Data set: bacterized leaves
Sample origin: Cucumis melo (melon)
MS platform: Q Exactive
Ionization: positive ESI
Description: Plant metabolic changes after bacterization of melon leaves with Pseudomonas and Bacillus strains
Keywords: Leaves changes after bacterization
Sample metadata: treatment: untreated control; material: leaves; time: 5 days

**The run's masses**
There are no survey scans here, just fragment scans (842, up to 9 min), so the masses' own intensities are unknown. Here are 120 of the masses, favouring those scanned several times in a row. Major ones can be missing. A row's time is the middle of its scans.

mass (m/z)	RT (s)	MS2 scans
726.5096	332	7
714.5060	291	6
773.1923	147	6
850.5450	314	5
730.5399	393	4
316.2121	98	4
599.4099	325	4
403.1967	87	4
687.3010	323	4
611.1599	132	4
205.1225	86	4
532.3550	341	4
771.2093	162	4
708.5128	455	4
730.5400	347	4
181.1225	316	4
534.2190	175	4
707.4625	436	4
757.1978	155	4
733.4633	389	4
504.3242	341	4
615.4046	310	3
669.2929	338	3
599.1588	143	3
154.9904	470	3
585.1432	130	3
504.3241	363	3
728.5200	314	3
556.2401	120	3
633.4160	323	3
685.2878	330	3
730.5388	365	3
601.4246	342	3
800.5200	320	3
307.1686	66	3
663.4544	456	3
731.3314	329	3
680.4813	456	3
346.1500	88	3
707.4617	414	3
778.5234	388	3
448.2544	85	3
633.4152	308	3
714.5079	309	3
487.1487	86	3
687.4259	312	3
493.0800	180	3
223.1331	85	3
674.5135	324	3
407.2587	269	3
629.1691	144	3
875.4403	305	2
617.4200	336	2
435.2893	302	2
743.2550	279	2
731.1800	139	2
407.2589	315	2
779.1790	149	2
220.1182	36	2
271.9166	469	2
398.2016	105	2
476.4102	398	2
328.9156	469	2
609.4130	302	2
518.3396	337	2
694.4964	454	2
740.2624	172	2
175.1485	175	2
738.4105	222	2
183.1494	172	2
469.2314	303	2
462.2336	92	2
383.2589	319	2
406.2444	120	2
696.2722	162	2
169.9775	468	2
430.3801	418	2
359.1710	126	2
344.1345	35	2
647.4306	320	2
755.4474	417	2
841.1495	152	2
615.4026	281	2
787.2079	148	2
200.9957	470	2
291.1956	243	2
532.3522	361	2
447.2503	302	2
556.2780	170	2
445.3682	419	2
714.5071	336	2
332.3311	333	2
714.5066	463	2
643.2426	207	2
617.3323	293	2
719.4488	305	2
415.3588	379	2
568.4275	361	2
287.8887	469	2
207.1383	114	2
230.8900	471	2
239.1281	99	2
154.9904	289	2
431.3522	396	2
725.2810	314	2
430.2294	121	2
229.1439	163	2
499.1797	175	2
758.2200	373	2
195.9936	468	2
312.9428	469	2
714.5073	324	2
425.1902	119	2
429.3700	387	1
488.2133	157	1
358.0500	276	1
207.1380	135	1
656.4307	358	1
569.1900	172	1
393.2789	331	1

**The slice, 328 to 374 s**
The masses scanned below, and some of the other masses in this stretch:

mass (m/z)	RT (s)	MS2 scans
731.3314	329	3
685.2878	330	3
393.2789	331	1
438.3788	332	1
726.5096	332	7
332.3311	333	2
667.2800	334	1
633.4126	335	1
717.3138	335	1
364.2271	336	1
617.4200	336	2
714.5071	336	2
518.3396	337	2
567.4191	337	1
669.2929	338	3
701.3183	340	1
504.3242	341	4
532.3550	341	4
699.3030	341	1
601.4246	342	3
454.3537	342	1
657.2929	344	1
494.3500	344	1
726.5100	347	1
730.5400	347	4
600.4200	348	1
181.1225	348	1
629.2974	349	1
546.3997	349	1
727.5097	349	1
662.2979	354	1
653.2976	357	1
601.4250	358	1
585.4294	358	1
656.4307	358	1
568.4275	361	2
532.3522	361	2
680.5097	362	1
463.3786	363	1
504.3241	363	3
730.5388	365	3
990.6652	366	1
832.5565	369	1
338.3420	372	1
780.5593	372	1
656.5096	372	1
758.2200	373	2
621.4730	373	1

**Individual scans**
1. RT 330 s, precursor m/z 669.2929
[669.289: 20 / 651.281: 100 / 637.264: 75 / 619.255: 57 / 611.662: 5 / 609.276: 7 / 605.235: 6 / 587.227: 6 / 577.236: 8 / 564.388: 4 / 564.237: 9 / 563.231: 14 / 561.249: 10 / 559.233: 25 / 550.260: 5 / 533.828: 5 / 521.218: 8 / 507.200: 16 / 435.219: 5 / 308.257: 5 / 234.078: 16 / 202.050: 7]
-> Ion C37H41N4O8+, likely [M+H]+ of C37H40N4O8; structure open. Confidence 0.94. Likely class: Tetrapyrroles and derivatives.
Peak formulas, by exact mass:
202.050 = C11H8NO3+
435.219 = C28H27N4O+
550.260 = C35H36NO5+ loss of C2H5N3O3
564.237 = C35H34NO6+ loss of C2H7N3O2
619.255 = C36H35N4O6+
637.264 = C36H37N4O7+ loss of CH4O
651.281 = C37H39N4O7+ loss of H2O
669.289 = precursor
Structure candidates for C37H40N4O8 [M+H]+, most likely first:
10% C=Cc1c(C)c2cc3nc(c4c5nc(cc6[nH]c(cc1[nH]2)c(C)c6CC)C(C)=C5C(=O)OC4(O)C(=O)OC)C(CCC(=O)OCCO)C3C
90% not listed

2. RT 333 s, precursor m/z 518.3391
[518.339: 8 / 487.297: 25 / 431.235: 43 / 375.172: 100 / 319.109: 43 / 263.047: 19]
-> Mass differences fit CH5N to 487.297. Ranked ion formulas (unconfirmed): C30H49NO4P+ 0.24. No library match.

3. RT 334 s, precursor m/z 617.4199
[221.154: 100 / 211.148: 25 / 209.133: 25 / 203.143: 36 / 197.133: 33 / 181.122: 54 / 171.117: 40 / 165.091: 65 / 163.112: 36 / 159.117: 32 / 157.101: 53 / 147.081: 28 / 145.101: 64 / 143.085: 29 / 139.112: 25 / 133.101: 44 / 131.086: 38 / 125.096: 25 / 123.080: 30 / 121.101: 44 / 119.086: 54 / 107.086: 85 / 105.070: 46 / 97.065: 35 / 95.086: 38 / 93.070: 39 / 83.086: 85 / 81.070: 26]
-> Tentative composition C40H57O5+. Confidence 0.88.
Peak formulas, by exact mass:
81.070 = C6H9+
83.086 = C6H11+
93.070 = C7H9+
95.086 = C7H11+
97.065 = C6H9O+
105.070 = C8H9+
107.086 = C8H11+
119.086 = C9H11+
121.101 = C9H13+
123.080 = C8H11O+
125.096 = C8H13O+
131.086 = C10H11+
133.101 = C10H13+
139.112 = C9H15O+
143.085 = C11H11+
145.101 = C11H13+
147.081 = C10H11O+
157.101 = C12H13+
159.117 = C12H15+
163.112 = C11H15O+
165.091 = C10H13O2+
171.117 = C13H15+
181.122 = C11H17O2+
197.133 = C15H17+
203.143 = C14H19O+
209.133 = C16H17+
211.148 = C16H19+
221.154 = C14H21O2+

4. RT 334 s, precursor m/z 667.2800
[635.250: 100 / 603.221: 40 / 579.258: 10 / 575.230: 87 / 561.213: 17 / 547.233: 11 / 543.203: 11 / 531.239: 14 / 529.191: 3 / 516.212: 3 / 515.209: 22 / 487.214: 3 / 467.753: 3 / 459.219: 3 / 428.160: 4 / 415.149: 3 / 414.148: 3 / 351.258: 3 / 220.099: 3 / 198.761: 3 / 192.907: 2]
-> Ion C37H39N4O8+, likely [M+H]+ of C37H38N4O8; structure open. Confidence 0.98. Likely class: Tetrapyrroles and derivatives.
Peak formulas, by exact mass:
428.160 = C25H22N3O4+
543.203 = C32H31O8+ loss of C5H8N4
561.213 = C33H29N4O5+ loss of C4H10O3
575.230 = C34H31N4O5+ loss of C3H8O3
635.250 = C36H35N4O7+ loss of CH4O

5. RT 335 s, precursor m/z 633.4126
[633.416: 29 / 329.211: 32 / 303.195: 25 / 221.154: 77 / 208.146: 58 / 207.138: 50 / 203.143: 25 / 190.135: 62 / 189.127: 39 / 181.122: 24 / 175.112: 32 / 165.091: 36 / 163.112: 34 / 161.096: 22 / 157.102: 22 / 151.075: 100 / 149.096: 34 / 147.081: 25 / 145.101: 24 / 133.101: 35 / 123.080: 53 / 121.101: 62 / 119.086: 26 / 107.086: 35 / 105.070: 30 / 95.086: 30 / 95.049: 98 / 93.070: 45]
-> Tentative composition C40H57O6+. This scan alone may not settle the call. Confidence 0.88.
Peak formulas, by exact mass:
93.070 = C7H9+
95.049 = C6H7O+
95.086 = C7H11+
105.070 = C8H9+
107.086 = C8H11+
119.086 = C9H11+
121.101 = C9H13+
123.080 = C8H11O+
133.101 = C10H13+
145.101 = C11H13+
147.081 = C10H11O+
149.096 = C10H13O+
151.075 = C9H11O2+
157.102 = C12H13+
161.096 = C11H13O+
163.112 = C11H15O+
165.091 = C10H13O2+
175.112 = C12H15O+
181.122 = C11H17O2+
189.127 = C13H17O+
190.135 = C13H18O+•
203.143 = C14H19O+
207.138 = C13H19O2+
208.146 = C13H20O2+•
221.154 = C14H21O2+
303.195 = C19H27O3+
329.211 = C21H29O3+
633.416 = precursor

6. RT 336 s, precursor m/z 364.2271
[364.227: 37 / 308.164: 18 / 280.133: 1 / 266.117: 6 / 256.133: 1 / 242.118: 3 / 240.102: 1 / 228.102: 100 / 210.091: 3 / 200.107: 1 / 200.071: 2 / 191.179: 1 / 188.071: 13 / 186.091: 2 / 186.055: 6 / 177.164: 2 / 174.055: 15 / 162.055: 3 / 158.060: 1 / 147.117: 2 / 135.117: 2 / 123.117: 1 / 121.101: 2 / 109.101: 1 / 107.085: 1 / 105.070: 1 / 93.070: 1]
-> Ion C24H30NO2+, likely [M+H]+ of C24H29NO2; structure open. Confidence 0.71.
Peak formulas, by exact mass:
174.055 = C10H8NO2+ loss of C14H22
186.055 = C11H8NO2+ loss of C13H22
188.071 = C11H10NO2+ loss of C13H20
228.102 = C14H14NO2+ loss of C10H16
266.117 = C17H16NO2+ loss of C7H14
308.164 = C20H22NO2+ loss of C4H8
364.227 = precursor
Structure candidates for C24H29NO2 [M+H]+, most likely first:
17% CC(C)=CCCC(C)=CCCC1(C)C=Cc2c(c3ccccc3[nH]c2=O)O1
83% not listed

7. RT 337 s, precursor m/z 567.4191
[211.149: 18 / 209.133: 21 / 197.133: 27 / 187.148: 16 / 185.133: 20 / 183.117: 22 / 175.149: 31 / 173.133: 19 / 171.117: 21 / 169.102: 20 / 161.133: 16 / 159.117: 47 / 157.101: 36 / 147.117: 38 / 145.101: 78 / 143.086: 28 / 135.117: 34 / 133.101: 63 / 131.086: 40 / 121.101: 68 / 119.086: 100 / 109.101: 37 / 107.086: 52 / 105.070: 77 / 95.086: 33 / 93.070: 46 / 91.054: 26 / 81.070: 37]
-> Composition C40H55O2+; not identified further. Confidence 1.00. Likely class: Prenol lipids.
Peak formulas, by exact mass:
81.070 = C6H9+
91.054 = C7H7+
93.070 = C7H9+
95.086 = C7H11+
105.070 = C8H9+
107.086 = C8H11+
109.101 = C8H13+
119.086 = C9H11+
121.101 = C9H13+
131.086 = C10H11+
133.101 = C10H13+
135.117 = C10H15+
143.086 = C11H11+
145.101 = C11H13+
147.117 = C11H15+
157.101 = C12H13+
159.117 = C12H15+
161.133 = C12H17+
169.102 = C13H13+
171.117 = C13H15+
173.133 = C13H17+
175.149 = C13H19+
183.117 = C14H15+
185.133 = C14H17+
187.148 = C14H19+
197.133 = C15H17+
209.133 = C16H17+
211.149 = C16H19+

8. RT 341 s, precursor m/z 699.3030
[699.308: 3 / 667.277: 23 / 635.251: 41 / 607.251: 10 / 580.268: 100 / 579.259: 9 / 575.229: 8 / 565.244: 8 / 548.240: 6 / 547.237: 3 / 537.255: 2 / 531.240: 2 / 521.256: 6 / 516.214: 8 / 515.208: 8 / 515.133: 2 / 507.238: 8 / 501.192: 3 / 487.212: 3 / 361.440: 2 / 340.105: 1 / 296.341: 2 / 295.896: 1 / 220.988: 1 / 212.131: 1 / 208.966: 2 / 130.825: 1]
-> Ion C38H43N4O9+, likely [M+H]+ of C38H42N4O9; structure open. Confidence 0.96. Likely class: Tetrapyrroles and derivatives.
Peak formulas, by exact mass:
515.208 = C31H31O7+ loss of C7H12N4O2
516.214 = C29H30N3O6+ loss of C9H13NO3
521.256 = C32H33N4O3+ loss of C6H10O6
548.240 = C30H34N3O7+ loss of C8H9NO2
575.229 = C33H35O9+ loss of C5H8N4
607.251 = C32H37N3O9+•
635.251 = C36H35N4O7+
667.277 = C37H39N4O8+ loss of CH4O
699.308 = precursor
Structure candidates for C38H42N4O9 [M+H]+, most likely first:
10% COC(=O)CCC1=C(CC(=O)OC)c2cc3[nH]c(cc4nc(cc5[nH]c(cc1n2)c(CCC(=O)OC)c5CC(=O)OC)C(C)(C)C4=O)c(C)c3C
7% COC(=O)CCC1=C(CC(=O)OC)c2cc3[nH]c(cc4nc(cc5[nH]c(cc1n2)c(CCC(=O)OC)c5CC(=O)OC)C(=O)C4(C)C)c(C)c3C
83% not listed

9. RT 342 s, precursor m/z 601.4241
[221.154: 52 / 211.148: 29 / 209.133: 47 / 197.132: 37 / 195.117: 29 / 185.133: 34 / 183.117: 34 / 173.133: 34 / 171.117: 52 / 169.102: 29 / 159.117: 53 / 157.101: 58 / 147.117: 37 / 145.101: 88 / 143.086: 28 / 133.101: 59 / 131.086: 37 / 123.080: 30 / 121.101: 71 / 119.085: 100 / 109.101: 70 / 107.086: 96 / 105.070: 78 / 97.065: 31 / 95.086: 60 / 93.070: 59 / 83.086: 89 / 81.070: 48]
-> Composition C40H57O4+; not identified further. Confidence 0.98. Likely class: Prenol lipids.
Peak formulas, by exact mass:
81.070 = C6H9+
83.086 = C6H11+
93.070 = C7H9+
95.086 = C7H11+
97.065 = C6H9O+
105.070 = C8H9+
107.086 = C8H11+
109.101 = C8H13+
119.085 = C9H11+
121.101 = C9H13+
123.080 = C8H11O+
131.086 = C10H11+
133.101 = C10H13+
143.086 = C11H11+
145.101 = C11H13+
147.117 = C11H15+
157.101 = C12H13+
159.117 = C12H15+
169.102 = C13H13+
171.117 = C13H15+
173.133 = C13H17+
183.117 = C14H15+
185.133 = C14H17+
195.117 = C15H15+
197.132 = C15H17+
209.133 = C16H17+
211.148 = C16H19+
221.154 = C14H21O2+

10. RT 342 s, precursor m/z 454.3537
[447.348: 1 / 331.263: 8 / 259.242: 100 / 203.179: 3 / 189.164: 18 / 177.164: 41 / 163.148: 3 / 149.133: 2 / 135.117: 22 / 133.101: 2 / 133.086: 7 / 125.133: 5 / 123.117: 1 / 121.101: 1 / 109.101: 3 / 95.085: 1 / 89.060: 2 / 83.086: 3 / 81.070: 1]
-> Composition C26H48NO5+; not identified further. Confidence 0.96.
Peak formulas, by exact mass:
125.133 = C9H17+
135.117 = C10H15+
177.164 = C13H21+
189.164 = C14H21+
259.242 = C19H31+ loss of C7H17NO5

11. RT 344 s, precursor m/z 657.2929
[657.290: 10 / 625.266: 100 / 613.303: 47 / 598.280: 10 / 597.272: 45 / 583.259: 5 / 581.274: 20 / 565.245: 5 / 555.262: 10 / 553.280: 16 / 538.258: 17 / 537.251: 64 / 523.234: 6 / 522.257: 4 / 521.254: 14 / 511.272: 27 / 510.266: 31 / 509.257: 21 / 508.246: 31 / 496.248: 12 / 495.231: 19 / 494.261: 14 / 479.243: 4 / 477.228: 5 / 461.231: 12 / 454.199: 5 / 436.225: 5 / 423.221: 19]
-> Ion C36H41N4O8+, likely [M+H]+ of C36H40N4O8; structure open. Confidence 0.92.
Peak formulas, by exact mass:
423.221 = C29H29NO2+•
461.231 = C29H33O5+ loss of C7H8N4O3
494.261 = C35H32N3+
495.231 = C34H29N3O+•
496.248 = C32H34NO4+ loss of C4H7N3O4
510.266 = C33H36NO4+ loss of C3H5N3O4
538.258 = C34H36NO5+ loss of C2H5N3O3
565.245 = C33H33N4O5+ loss of C3H8O3
581.274 = C34H37N4O5+ loss of C2H4O3
597.272 = C34H37N4O6+ loss of C2H4O2
613.303 = C35H41N4O6+ loss of CO2
625.266 = C35H37N4O7+ loss of CH4O
657.290 = precursor

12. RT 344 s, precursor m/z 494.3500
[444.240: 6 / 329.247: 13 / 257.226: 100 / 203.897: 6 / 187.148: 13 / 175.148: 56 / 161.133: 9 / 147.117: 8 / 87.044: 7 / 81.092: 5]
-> Small ions: 161.133 C12H17+, 147.117 C11H15+, 87.044 C4H7O2+. Ranked ion formulas (unconfirmed): C28H48NO6+ 0.33. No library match.

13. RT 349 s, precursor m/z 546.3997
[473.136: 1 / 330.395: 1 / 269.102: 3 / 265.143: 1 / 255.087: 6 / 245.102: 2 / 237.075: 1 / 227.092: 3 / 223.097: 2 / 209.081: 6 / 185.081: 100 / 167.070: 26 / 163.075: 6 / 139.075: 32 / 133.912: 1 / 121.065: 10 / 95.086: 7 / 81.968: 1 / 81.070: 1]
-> Ranked ion formulas (unconfirmed): C29H56NO8+ 0.68. Assuming C29H56NO8+: peaks explained: 255.087 C12H15O6+, 209.081 C11H13O4+, 185.081 C9H13O4+, 167.070 C9H11O3+, 163.075 C10H11O2+, 139.075 C8H11O2+, 121.065 C8H9O+, 95.086 C7H11+. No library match.

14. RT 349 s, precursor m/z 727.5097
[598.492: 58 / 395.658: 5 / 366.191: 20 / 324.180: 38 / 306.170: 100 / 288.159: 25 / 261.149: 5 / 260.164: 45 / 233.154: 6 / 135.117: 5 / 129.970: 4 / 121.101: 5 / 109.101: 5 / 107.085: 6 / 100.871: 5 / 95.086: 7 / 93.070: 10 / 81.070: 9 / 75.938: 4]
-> Tentative composition C40H73NO8P+. What was isolated is the M+1 isotope of that ion. Confidence 0.52.

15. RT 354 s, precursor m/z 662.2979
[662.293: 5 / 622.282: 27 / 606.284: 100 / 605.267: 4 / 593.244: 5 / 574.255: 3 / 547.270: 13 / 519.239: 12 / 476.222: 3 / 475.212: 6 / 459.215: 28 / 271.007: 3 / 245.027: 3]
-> Ranked ion formulas (unconfirmed): C32H49NNaO10S+ 0.40. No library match.

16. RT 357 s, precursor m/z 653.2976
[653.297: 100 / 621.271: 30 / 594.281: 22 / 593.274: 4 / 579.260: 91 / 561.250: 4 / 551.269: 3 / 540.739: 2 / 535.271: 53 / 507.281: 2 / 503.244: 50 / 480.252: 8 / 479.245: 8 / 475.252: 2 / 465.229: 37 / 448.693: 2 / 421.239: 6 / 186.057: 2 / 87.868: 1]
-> Ion C37H41N4O7+, likely [M+H]+ of C37H40N4O7; structure open. Confidence 0.96. Likely class: Tetrapyrroles and derivatives.
Peak formulas, by exact mass:
561.250 = C34H33N4O4+ loss of C3H8O3
579.260 = C34H35N4O5+ loss of C3H6O2
593.274 = C35H37N4O5+ loss of C2H4O2
621.271 = C36H37N4O6+ loss of CH4O
653.297 = precursor
Structure candidates for C37H40N4O7 [M+H]+, most likely first:
30% C=Cc1c(C)c2cc3nc(c4c5nc(cc6[nH]c(cc1[nH]2)c(C)c6CC)C(C)=C5C(=O)OC4(OC)C(=O)OC)C(CCC(=O)OC)C3C
24% C=Cc1c2[nH]c(c1C)C=C1N=C(C(=C(O)C(=O)OC)C3=NC(=CC4=NC(=C2)C(C)=C4CC)C(C)=C3C(=O)OC)C(CCC(=O)OC)C1C
3% CCC1=C(C=O)c2cc3[nH]c(cc4nc(c5c6[nH]c(cc1n2)c(C)c6C(=O)C5(OC)C(=O)OC)C(CCC(=O)OC)C4C)c(C)c3CC (in silico)
43% not listed

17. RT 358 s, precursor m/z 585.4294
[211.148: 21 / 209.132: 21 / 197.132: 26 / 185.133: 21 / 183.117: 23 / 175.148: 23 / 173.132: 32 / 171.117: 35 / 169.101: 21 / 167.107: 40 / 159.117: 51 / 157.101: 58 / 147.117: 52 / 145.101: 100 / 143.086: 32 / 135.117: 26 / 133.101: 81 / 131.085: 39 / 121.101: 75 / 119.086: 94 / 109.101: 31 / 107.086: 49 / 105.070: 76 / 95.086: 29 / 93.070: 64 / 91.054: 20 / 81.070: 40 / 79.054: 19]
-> Level 3: C40H56O3 | [M+H]+ | Antheraxanthin or isomer | CC(C=CC=C(C)C=CC1=C(C)CC(O)CC1(C)C)=CC=CC=C(C)C=CC=C(C)C=CC12OC1(C)CC(O)CC2(C)C.
Peak formulas, by exact mass:
93.070 = C7H9+
95.086 = C7H11+
105.070 = C8H9+
107.086 = C8H11+
109.101 = C8H13+
119.086 = C9H11+
121.101 = C9H13+
131.085 = C10H11+
133.101 = C10H13+
135.117 = C10H15+
143.086 = C11H11+
145.101 = C11H13+
147.117 = C11H15+
157.101 = C12H13+
159.117 = C12H15+
169.101 = C13H13+
171.117 = C13H15+
173.132 = C13H17+
175.148 = C13H19+
183.117 = C14H15+
185.133 = C14H17+
197.132 = C15H17+
209.132 = C16H17+
211.148 = C16H19+

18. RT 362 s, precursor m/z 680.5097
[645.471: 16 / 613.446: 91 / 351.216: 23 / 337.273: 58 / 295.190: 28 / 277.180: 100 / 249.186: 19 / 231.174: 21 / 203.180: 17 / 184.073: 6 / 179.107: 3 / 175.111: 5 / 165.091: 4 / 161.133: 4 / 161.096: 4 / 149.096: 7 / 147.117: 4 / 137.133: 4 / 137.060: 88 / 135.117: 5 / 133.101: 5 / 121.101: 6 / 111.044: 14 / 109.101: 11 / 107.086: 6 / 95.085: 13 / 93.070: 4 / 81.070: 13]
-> Ion C39H70NO8+, likely [M+NH4]+ of C39H66O8; structure open. Confidence 0.96.
Peak formulas, by exact mass:
81.070 = C6H9+
93.070 = C7H9+
95.085 = C7H11+
107.086 = C8H11+
109.101 = C8H13+
111.044 = C6H7O2+
121.101 = C9H13+
133.101 = C10H13+
135.117 = C10H15+
137.060 = C8H9O2+
147.117 = C11H15+
149.096 = C10H13O+
161.096 = C11H13O+
161.133 = C12H17+
165.091 = C10H13O2+
175.111 = C12H15O+
203.180 = C15H23+
231.174 = C16H23O+
249.186 = C16H25O2+
277.180 = C17H25O3+
295.190 = C17H27O4+
337.273 = C21H37O3+
351.216 = C20H31O5+
613.446 = C38H61O6+
645.471 = C39H65O7+ loss of H2O + NH3

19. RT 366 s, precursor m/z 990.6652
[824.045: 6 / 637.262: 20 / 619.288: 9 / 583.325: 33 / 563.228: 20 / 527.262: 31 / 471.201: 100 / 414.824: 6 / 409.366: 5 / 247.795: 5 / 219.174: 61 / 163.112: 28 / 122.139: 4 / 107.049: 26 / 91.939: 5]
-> Small ions: 163.112 C11H15O+, 107.049 C7H7O+. No confident formula. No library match.

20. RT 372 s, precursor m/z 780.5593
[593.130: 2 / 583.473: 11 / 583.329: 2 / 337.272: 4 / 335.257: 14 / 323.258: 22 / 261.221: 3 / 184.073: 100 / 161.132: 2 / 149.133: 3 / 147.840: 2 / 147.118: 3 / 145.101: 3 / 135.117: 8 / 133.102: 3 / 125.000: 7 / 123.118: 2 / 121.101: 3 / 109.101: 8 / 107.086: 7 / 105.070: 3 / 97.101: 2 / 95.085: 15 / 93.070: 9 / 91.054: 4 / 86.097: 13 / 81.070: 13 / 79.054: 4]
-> Level 4: C44H78NO10+.
Peak formulas, by exact mass:
79.054 = C6H7+
81.070 = C6H9+
86.097 = C5H12N+
93.070 = C7H9+
95.085 = C7H11+
107.086 = C8H11+
109.101 = C8H13+
135.117 = C10H15+
323.258 = C20H35O3+
335.257 = C21H35O3+
583.473 = C38H63O4+ loss of C6H15NO6

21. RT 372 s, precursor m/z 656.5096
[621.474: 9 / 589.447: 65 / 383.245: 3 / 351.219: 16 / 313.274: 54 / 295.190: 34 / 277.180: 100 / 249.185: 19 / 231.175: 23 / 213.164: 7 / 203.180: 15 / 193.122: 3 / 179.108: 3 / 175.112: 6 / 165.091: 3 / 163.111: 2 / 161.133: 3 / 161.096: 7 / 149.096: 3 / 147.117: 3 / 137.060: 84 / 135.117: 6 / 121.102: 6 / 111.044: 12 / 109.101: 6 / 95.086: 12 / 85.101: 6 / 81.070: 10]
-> Ion C37H70NO8+, likely [M+NH4]+ of C37H66O8; structure open. Confidence 0.99.
Peak formulas, by exact mass:
81.070 = C6H9+
85.101 = C6H13+
95.086 = C7H11+
109.101 = C8H13+
111.044 = C6H7O2+
121.102 = C9H13+
135.117 = C10H15+
137.060 = C8H9O2+
161.096 = C11H13O+
175.112 = C12H15O+
203.180 = C15H23+
213.164 = C16H21+
231.175 = C16H23O+
249.185 = C16H25O2+
277.180 = C17H25O3+
295.190 = C17H27O4+
313.274 = C19H37O3+
351.219 = C23H29NO2+•
589.447 = C36H61O6+
621.474 = C37H65O7+ loss of H2O + NH3

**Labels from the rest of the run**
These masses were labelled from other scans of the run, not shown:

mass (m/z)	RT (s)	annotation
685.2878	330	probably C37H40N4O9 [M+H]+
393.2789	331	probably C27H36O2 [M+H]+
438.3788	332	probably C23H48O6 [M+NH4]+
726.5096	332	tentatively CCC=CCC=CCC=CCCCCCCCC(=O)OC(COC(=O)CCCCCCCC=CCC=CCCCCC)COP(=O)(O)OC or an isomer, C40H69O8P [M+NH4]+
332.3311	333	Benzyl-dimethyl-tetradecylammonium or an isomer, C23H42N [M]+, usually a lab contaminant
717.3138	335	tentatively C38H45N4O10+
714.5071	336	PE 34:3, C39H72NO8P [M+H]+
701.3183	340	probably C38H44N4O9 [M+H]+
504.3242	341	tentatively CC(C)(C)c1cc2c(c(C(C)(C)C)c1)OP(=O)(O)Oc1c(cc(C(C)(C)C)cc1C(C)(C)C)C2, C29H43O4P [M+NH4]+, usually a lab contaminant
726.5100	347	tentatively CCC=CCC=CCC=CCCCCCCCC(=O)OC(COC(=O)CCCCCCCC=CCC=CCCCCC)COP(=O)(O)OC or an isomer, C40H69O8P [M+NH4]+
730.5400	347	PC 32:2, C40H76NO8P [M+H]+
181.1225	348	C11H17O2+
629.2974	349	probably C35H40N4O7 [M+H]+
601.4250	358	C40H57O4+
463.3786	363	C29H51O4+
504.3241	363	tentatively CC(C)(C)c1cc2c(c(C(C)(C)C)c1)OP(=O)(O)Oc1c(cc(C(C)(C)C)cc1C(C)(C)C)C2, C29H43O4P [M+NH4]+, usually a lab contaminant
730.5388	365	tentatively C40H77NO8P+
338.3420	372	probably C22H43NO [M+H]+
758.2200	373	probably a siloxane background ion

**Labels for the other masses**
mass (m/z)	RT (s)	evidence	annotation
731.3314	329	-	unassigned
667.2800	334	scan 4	probably C37H38N4O8 [M+H]+
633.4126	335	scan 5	tentatively C40H57O6+
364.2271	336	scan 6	probably C24H29NO2 [M+H]+
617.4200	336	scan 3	tentatively C40H57O5+
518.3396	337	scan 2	unassigned
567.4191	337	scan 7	C40H55O2+
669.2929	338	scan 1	probably C37H40N4O8 [M+H]+
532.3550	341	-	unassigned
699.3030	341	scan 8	probably C38H42N4O9 [M+H]+
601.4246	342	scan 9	C40H57O4+
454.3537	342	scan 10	C26H48NO5+
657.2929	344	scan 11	probably C36H40N4O8 [M+H]+
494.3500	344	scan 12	unassigned
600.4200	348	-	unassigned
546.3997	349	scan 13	unassigned
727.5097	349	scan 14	perhaps an isotope peak of C40H73NO8P+
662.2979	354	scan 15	unassigned
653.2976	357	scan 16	probably C37H40N4O7 [M+H]+
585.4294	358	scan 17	tentatively Antheraxanthin or an isomer, C40H56O3 [M+H]+
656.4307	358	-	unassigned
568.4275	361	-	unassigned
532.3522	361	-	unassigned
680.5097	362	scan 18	probably C39H66O8 [M+NH4]+
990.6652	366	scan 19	unassigned
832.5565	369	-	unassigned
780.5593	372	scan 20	C44H78NO10+
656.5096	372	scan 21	probably C37H66O8 [M+NH4]+
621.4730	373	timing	probably [M+H-H2O]+ of the molecule that gives 656.5096 (C37H66O8)

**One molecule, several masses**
- At 372 s, 2 masses probably come from one molecule, C37H66O8: 656.5096 [M+NH4]+ and 621.4730 [M+H-H2O]+.